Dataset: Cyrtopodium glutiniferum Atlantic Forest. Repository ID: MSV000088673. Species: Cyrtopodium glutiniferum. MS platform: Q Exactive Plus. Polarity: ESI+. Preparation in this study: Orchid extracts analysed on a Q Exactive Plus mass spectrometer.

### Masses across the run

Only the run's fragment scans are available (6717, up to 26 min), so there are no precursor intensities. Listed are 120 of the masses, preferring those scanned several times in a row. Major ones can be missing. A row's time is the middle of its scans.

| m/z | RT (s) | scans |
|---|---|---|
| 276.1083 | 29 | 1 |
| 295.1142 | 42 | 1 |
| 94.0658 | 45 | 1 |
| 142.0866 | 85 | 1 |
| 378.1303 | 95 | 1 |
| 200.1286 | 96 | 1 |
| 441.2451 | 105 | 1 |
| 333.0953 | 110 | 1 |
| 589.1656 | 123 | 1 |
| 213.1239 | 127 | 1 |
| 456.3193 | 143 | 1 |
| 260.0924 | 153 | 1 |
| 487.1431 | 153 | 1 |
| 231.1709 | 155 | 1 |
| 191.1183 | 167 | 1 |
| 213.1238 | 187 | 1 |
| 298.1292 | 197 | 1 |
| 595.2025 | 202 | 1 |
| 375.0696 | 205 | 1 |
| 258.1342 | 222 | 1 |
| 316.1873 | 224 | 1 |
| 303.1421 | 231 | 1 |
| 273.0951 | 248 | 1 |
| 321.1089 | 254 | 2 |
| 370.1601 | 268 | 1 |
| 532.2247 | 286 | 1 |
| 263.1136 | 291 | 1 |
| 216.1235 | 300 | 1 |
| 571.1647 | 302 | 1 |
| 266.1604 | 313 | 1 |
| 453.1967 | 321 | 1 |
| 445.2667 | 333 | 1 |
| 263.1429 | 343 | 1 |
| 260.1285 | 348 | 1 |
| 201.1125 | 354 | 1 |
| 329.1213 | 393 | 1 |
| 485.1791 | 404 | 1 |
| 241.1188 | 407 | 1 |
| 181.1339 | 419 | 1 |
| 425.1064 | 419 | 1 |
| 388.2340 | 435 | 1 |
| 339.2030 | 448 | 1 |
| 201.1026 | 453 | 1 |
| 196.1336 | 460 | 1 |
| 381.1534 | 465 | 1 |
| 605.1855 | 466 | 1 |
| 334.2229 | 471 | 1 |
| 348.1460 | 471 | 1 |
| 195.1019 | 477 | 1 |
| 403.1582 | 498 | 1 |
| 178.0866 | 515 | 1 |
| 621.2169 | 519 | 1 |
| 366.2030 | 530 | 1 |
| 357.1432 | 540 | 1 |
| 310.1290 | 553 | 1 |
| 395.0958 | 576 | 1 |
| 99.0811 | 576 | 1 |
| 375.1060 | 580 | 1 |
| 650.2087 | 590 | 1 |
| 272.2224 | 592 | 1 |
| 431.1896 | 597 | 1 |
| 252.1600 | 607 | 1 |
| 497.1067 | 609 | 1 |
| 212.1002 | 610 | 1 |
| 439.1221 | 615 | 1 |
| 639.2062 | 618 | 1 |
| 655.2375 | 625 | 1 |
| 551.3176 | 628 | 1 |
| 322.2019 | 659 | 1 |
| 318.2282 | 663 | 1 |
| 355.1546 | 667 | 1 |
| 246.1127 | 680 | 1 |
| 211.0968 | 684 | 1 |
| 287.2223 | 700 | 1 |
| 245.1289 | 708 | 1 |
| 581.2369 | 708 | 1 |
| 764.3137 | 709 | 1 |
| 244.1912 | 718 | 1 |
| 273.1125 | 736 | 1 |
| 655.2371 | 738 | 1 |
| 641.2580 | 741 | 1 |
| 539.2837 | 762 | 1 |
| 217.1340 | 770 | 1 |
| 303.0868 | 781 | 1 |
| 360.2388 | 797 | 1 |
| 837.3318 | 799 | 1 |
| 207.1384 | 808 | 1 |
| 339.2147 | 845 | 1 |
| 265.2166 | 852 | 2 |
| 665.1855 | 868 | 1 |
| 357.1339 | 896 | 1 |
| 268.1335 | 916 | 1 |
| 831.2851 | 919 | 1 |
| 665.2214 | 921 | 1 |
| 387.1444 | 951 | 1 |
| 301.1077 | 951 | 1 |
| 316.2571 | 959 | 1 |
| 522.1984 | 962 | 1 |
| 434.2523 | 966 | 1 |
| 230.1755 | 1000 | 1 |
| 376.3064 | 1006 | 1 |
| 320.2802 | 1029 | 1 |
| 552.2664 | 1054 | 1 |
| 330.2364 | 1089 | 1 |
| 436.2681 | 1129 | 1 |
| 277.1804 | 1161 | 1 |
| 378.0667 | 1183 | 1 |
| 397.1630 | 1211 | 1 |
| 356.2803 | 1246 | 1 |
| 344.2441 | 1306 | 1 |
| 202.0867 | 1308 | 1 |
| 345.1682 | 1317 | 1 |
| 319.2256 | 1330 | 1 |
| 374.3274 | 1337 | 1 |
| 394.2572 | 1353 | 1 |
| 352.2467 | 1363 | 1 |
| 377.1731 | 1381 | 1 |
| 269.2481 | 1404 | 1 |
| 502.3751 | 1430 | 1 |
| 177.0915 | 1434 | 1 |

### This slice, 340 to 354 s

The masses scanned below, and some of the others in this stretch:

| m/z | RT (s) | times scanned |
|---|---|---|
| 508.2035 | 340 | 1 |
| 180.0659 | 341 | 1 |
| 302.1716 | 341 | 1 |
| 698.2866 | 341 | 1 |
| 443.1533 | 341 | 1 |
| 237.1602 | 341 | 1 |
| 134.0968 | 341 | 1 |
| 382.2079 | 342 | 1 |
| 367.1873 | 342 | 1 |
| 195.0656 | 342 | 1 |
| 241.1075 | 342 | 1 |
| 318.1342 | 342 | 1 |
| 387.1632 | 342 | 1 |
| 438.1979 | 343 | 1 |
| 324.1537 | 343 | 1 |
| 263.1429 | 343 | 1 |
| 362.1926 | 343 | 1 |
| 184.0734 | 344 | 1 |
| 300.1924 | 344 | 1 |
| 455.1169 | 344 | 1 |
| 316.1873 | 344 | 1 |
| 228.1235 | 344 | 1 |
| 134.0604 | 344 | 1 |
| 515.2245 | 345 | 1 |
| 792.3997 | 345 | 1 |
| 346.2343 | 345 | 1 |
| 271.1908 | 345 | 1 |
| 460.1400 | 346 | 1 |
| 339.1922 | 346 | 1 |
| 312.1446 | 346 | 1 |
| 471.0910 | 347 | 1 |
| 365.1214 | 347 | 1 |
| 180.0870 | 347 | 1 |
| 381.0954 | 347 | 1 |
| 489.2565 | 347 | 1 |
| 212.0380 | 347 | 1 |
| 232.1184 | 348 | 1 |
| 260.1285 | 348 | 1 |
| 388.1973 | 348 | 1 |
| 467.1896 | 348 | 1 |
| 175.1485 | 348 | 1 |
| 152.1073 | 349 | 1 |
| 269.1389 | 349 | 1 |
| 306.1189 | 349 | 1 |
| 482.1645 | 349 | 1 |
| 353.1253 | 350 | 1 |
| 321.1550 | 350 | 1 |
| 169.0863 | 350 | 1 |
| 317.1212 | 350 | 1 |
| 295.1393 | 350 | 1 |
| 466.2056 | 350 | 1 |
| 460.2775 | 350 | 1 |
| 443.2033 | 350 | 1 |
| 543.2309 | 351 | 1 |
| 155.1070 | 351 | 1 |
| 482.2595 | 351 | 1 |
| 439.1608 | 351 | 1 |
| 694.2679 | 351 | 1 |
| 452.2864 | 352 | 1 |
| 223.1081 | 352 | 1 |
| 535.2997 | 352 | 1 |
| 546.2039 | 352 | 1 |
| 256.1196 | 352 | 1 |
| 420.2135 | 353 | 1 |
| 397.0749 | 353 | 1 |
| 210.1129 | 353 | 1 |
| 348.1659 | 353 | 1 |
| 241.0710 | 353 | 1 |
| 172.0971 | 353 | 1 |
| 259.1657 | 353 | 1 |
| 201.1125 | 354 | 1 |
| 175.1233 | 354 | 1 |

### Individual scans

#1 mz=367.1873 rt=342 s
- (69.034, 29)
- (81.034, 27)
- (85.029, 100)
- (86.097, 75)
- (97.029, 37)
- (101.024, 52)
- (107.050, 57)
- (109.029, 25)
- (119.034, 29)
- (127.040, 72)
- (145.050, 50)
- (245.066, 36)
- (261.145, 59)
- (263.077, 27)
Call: Ion C18H27N2O6+, likely [M+H]+ of C18H26N2O6; structure open. Likely class: Carboxylic acids and derivatives.

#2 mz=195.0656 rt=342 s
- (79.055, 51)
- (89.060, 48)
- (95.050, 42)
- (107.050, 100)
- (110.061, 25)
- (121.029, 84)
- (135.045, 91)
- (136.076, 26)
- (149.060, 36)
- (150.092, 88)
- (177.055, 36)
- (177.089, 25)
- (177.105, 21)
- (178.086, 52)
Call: Ion C10H11O4+, likely [M+H]+ of C10H10O4; structure open.

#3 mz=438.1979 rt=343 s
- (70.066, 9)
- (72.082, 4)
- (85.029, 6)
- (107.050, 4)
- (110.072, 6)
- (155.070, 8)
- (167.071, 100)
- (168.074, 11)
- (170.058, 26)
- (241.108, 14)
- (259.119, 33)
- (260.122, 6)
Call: Ion C18H32NO11+, likely [M+NH4]+ of C18H28O11; structure open.
Ranked candidates for C18H28O11 [M+NH4]+: 0.12 COc1cc(CO)cc(OC)c1OC(CO)COC1OC(CO)C(O)C(O)C1O (in silico); 0.88 none of these

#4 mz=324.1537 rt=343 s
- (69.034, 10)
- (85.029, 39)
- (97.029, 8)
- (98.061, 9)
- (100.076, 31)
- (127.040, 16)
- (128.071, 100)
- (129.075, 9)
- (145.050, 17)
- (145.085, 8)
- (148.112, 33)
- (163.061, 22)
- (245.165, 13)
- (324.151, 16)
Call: Ion C13H23N3NaO5+, likely [M+Na]+ of C13H23N3O5; structure open. This ion alone may not settle the call.

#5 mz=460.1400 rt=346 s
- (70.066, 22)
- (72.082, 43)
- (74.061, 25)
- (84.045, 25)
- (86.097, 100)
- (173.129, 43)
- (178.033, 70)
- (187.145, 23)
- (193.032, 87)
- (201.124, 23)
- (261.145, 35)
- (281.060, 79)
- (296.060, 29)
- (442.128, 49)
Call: Low-mass fragments fit 173.129 C8H17N2O2+, 86.097 C5H12N+, 84.045 C4H6NO+, 74.061 C3H8NO+, 72.082 C4H10N+. No confident formula. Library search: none.

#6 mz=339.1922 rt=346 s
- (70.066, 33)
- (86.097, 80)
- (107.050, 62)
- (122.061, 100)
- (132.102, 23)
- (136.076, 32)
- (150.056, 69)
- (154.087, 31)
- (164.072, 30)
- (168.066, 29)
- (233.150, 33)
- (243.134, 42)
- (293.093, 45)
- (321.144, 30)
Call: Low-mass fragments fit 150.056 C8H8NO2+, 122.061 C7H8NO+, 107.050 C7H7O+, 86.097 C5H12N+, 70.066 C4H8N+. Ranked ion formulas (unconfirmed): C17H27N2O5+ 0.36. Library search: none.

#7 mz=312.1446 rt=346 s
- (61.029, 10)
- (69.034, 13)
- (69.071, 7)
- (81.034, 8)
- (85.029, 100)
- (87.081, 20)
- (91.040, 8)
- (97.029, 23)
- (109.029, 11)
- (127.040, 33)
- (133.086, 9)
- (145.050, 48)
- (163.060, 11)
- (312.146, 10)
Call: Tentative composition C15H22NO6+.

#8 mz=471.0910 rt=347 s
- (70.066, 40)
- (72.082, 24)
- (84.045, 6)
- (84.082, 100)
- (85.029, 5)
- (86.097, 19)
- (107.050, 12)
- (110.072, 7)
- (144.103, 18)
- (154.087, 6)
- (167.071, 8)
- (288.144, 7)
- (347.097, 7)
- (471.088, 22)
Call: Low-mass fragments fit 144.103 C7H14NO2+, 86.097 C5H12N+, 84.082 C5H10N+, 72.082 C4H10N+, 70.066 C4H8N+. No confident formula. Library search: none.

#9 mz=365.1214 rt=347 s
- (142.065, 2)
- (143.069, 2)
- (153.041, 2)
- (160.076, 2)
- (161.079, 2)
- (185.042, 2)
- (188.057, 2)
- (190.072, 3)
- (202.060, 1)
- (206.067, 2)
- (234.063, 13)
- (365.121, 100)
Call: Tentative composition C16H22NaO8+. This ion alone may not settle the call.

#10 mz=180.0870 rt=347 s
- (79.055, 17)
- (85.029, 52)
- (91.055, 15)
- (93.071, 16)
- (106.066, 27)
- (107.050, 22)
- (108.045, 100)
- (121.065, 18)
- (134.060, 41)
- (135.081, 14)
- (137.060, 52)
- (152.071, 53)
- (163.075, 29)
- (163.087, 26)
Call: Peaks explained: 108.045 C6H6NO+, 85.029 C4H5O2+. Tentative composition C6H14NO5+. Some main peaks are unassigned, so the spectrum may be mixed.

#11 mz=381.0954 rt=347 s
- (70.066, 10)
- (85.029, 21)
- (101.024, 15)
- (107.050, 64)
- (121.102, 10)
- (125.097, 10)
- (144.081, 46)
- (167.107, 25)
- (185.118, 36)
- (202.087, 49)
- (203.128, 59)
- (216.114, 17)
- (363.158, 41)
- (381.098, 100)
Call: Low-mass fragments fit 144.081 C10H10N+, 107.050 C7H7O+, 101.024 C4H5O3+, 85.029 C4H5O2+, 70.066 C4H8N+. No confident formula. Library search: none.

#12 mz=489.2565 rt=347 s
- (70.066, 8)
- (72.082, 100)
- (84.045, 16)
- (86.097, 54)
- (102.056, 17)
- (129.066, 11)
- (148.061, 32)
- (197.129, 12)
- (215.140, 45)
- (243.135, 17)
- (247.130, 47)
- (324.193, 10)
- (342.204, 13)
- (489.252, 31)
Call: Ion C21H37N4O9+, likely [M+H]+ of C21H36N4O9; structure open. Likely class: Polypeptides.
Ranked candidates for C21H36N4O9 [M+H]+: 0.06 CC(C)CC(NC(=O)C(N)CCC(=O)O)C(=O)NC(C(=O)NC(CCC(=O)O)C(=O)O)C(C)C (in silico); 0.04 CCC(C)C(NC(=O)C(N)CCC(=O)O)C(=O)NC(C(=O)NC(CCC(=O)O)C(=O)O)C(C)C (in silico); 0.90 none of these

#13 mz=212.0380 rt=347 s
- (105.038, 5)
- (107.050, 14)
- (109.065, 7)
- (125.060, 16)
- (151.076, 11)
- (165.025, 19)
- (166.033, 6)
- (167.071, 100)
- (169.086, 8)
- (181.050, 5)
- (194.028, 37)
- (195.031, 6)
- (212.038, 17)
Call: Neutral losses: H2O to 194.028. Tentative composition C9H10NO3S+. The call may need more than this one scan. Some main peaks are unassigned, so the spectrum may be mixed.

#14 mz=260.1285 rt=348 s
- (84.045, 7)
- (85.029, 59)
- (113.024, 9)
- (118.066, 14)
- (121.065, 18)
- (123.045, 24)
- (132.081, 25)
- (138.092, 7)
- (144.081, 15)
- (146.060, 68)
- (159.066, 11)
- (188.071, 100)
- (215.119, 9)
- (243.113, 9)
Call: Ion C15H18NO3+, likely [M+H]+ of C15H17NO3; structure open.

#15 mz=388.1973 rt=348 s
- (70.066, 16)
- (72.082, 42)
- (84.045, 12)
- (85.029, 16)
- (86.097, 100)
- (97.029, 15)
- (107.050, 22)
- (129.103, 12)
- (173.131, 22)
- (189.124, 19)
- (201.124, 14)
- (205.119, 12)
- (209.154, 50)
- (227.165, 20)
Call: Fragment formulas: 209.154 C13H21O2+, 107.050 C7H7O+. Tentative composition C18H30NO8+.

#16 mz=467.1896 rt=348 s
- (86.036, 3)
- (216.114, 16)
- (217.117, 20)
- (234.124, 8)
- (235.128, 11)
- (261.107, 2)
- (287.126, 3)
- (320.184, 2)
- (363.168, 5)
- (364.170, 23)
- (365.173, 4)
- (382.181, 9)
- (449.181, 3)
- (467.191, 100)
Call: Neutral losses: H2O to 449.181, C6H12O6 to 287.126. No confident formula. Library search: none.

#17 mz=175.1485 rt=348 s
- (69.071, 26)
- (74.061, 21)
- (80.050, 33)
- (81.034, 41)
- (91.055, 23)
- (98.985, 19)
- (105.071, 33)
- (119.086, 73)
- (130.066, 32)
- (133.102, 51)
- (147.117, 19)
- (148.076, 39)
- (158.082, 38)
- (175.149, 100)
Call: Neutral losses: C2H4 to 147.117, C3H6 to 133.102, C4H8 to 119.086. Low-mass fragments fit 133.102 C10H13+, 119.086 C9H11+, 105.071 C8H9+, 91.055 C7H7+, 69.071 C5H9+. No confident formula. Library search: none.

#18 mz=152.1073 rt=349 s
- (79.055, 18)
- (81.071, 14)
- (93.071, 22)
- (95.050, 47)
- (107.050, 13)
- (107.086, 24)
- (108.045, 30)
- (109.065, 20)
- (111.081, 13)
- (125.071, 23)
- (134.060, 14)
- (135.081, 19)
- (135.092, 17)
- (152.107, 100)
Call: Neutral losses: NH3 to 135.081, CH3NO to 107.086, C2H7N to 107.050. Assigned product ions: 108.045 C6H6NO+, 107.086 C8H11+, 95.050 C6H7O+, 93.071 C7H9+. Tentative composition C9H14NO+.

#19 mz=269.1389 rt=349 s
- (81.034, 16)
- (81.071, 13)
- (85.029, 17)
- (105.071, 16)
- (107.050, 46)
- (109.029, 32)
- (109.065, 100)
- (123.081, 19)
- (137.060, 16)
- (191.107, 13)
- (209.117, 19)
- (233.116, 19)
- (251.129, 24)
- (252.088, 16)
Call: Neutral losses: H2O to 251.129, C6H10O4 to 123.081. Ion C14H21O5+, likely [M+H]+ of C14H20O5; structure open.

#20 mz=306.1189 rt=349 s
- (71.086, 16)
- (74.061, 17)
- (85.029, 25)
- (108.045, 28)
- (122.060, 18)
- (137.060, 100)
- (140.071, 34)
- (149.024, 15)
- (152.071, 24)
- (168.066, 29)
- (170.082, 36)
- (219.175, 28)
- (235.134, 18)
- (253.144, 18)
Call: Fragment formulas: 170.082 C8H12NO3+, 137.060 C8H9O2+. Ion C12H20NO8+, likely [M+H]+ of C12H19NO8; structure open.
Ranked candidates for C12H19NO8 [M+H]+: 0.10 N#CC1(OC2OC(CO)C(O)C(O)C2O)CCC(O)C1O; 0.90 none of these

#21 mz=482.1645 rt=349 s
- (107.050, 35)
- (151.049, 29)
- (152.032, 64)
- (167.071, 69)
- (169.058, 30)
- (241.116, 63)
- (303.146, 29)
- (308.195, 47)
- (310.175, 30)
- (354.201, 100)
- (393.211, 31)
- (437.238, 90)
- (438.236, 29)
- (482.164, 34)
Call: Low-mass fragments fit 107.050 C7H7O+. No confident formula. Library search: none.

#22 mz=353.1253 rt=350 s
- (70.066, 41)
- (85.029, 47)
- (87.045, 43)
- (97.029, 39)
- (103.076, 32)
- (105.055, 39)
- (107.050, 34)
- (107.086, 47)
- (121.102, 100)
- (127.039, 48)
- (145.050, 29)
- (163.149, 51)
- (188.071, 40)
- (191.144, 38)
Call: Low-mass fragments fit 163.149 C12H19+, 127.039 C6H7O3+, 121.102 C9H13+, 107.086 C8H11+, 85.029 C4H5O2+. No confident formula. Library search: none.

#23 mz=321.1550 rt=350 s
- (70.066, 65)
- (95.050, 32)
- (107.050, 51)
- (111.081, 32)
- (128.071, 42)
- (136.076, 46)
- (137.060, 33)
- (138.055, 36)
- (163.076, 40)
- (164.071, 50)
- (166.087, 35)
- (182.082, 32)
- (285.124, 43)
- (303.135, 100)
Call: Low-mass fragments fit 136.076 C8H10NO+, 128.071 C6H10NO2+, 107.050 C7H7O+, 95.050 C6H7O+, 70.066 C4H8N+. No confident formula. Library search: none.

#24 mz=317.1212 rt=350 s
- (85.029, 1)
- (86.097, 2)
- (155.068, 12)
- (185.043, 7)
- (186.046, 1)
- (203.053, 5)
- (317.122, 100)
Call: Neutral losses: C6H10O5 to 155.068. Low-mass fragments fit 86.097 C5H12N+, 85.029 C4H5O2+. No confident formula. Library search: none.

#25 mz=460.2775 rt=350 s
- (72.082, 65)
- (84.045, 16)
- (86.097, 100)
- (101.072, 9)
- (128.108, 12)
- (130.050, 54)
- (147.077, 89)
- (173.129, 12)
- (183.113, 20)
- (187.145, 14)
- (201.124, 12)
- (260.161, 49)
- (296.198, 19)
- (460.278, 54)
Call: Ion C20H38N5O7+, likely [M+H]+ of C20H37N5O7; structure open.

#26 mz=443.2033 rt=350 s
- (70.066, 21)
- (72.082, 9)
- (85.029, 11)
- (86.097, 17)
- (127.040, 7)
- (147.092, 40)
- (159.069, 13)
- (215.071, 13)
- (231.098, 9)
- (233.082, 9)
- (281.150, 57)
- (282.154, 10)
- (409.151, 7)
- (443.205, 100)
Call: Neutral losses: C6H10O5 to 281.150. Tentative composition C20H31N2O9+.

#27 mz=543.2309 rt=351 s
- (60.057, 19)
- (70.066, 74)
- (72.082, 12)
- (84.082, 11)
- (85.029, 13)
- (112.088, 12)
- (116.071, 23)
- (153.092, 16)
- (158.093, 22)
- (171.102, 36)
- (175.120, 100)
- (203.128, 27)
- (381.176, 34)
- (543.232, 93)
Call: Low-mass fragments fit 116.071 C5H10NO2+, 112.088 C5H10N3+, 85.029 C4H5O2+, 72.082 C4H10N+, 70.066 C4H8N+. No confident formula. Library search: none.

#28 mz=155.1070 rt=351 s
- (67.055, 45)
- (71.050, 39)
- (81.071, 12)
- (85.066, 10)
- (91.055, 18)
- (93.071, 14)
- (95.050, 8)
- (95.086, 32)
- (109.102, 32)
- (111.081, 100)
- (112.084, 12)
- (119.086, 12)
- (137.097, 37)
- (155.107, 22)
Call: Ion formula C9H15O2+; adduct and structure open.

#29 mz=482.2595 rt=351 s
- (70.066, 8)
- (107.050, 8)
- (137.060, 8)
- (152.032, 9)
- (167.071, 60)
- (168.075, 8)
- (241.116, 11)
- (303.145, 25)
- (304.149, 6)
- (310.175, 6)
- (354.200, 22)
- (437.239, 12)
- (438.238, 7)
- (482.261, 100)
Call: Elutes with scan 25, and the two masses fit one molecule, C20H37N5O7, as [M+H]+ there and [M+Na]+ here. So this ion is probably C20H37N5NaO7+.

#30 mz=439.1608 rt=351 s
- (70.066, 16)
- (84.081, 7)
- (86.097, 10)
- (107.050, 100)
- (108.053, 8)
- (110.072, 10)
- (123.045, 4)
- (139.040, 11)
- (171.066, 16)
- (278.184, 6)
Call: Low-mass fragments fit 171.066 C8H11O4+, 139.040 C7H7O3+, 107.050 C7H7O+, 86.097 C5H12N+, 70.066 C4H8N+. No confident formula. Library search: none.

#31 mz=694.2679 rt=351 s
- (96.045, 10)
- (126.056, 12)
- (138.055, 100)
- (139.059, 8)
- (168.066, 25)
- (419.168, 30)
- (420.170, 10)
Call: Low-mass fragments fit 138.055 C7H8NO2+, 126.056 C6H8NO2+, 96.045 C5H6NO+. No confident formula. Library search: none.

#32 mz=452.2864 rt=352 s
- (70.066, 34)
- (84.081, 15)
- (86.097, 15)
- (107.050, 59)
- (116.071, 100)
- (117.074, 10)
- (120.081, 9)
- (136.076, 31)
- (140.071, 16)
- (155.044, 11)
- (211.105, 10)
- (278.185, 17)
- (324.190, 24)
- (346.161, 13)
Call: Low-mass fragments fit 136.076 C8H10NO+, 116.071 C5H10NO2+, 107.050 C7H7O+, 86.097 C5H12N+, 70.066 C4H8N+. No confident formula. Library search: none.

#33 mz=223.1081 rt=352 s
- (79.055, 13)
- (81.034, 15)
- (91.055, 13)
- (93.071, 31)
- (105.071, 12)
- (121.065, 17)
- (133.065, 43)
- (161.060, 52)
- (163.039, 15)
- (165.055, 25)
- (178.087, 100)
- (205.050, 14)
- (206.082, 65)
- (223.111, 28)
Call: Ion formula C11H15N2O3+; adduct and structure open.

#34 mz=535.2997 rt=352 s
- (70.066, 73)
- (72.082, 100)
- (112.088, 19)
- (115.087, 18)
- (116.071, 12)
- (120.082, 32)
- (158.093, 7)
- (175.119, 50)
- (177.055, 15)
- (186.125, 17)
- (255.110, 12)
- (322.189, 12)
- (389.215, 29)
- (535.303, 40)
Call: Peaks explained: 175.119 C6H15N4O2+, 120.082 C8H10N+, 72.082 C4H10N+, 70.066 C4H8N+. Tentative composition C24H39N8O6+.

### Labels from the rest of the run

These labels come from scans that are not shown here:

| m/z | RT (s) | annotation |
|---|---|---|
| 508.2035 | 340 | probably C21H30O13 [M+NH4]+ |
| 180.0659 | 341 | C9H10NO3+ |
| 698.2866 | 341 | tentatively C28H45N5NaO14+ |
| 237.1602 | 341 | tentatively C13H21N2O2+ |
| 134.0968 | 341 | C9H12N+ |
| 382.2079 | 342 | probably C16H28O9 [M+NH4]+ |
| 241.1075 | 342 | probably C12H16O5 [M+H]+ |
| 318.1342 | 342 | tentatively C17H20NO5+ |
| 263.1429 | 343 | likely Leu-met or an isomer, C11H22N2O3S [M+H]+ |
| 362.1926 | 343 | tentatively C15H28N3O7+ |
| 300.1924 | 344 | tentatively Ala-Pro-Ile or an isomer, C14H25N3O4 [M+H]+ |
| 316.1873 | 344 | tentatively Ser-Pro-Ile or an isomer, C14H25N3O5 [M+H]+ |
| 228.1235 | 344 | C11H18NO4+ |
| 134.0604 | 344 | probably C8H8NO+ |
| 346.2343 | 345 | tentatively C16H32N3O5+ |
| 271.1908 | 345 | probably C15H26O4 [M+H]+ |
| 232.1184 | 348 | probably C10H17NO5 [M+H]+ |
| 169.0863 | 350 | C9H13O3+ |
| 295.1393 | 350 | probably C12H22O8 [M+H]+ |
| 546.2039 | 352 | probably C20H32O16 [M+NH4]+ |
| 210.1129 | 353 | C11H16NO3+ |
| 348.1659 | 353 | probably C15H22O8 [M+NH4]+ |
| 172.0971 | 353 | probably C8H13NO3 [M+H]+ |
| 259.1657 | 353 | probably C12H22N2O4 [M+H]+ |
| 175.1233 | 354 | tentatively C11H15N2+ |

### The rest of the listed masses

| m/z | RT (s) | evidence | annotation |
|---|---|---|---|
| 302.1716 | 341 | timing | probably [M+H]+ of the molecule that gives 324.1537 (C13H23N3O5) |
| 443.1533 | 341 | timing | probably [M+Na]+ of the molecule that gives 438.1979 (C18H28O11) |
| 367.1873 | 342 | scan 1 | probably C18H26N2O6 [M+H]+ |
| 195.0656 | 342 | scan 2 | probably C10H10O4 [M+H]+ |
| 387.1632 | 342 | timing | probably [M+Na]+ of the molecule that gives 382.2079 (C16H28O9) |
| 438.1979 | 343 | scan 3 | probably C18H28O11 [M+NH4]+ |
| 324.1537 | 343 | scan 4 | probably C13H23N3O5 [M+Na]+ |
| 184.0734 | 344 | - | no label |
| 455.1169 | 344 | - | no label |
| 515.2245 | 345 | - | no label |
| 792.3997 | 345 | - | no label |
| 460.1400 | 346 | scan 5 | no label |
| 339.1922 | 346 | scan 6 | no label |
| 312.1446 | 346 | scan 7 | tentatively C15H22NO6+ |
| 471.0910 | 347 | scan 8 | no label |
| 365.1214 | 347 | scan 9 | tentatively C16H22NaO8+ |
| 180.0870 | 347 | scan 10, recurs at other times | tentatively C6H14NO5+ (the spectrum may be mixed) (perhaps background, or a peak's tail) |
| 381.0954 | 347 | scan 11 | no label |
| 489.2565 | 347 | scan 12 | probably C21H36N4O9 [M+H]+ |
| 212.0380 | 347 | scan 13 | tentatively C9H10NO3S+ (the spectrum may be mixed) |
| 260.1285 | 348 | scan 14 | probably C15H17NO3 [M+H]+ |
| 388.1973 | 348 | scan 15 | tentatively C18H30NO8+ |
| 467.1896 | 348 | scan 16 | no label |
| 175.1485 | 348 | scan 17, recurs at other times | no label (perhaps background, or a peak's tail) |
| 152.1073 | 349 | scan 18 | tentatively C9H14NO+ |
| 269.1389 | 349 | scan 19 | probably C14H20O5 [M+H]+ |
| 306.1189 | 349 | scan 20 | probably C12H19NO8 [M+H]+ |
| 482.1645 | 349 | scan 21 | no label |
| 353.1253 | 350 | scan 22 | no label |
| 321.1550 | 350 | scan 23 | no label |
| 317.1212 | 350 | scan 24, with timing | probably [M+Na]+ of the molecule that gives 295.1393 (C12H22O8) |
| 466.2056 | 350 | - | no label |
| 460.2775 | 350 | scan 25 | probably C20H37N5O7 [M+H]+ |
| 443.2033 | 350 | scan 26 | tentatively C20H31N2O9+ |
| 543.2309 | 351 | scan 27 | no label |
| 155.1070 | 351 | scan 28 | C9H15O2+ |
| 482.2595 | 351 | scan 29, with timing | probably [M+Na]+ of the molecule that gives 460.2775 (C20H37N5O7) |
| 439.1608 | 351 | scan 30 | no label |
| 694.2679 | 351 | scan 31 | no label |
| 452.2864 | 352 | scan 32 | no label |
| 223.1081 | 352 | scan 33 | C11H15N2O3+ |
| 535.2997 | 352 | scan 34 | tentatively C24H39N8O6+ |
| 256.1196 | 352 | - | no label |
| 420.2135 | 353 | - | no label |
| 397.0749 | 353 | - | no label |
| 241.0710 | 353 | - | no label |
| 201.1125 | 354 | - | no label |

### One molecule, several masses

- At 342 s, 2 masses probably come from one molecule, C16H28O9: 382.2079 [M+NH4]+ and 387.1632 [M+Na]+.
- At 343 s, 2 masses probably come from one molecule, C18H28O11: 438.1979 [M+NH4]+ and 443.1533 [M+Na]+.
- At 343 s, 2 masses probably come from one molecule, C13H23N3O5: 324.1537 [M+Na]+ and 302.1716 [M+H]+.
- At 350 s, 2 masses probably come from one molecule, C12H22O8: 295.1393 [M+H]+ and 317.1212 [M+Na]+.
- At 350 s, 2 masses probably come from one molecule, C20H37N5O7: 460.2775 [M+H]+ and 482.2595 [M+Na]+.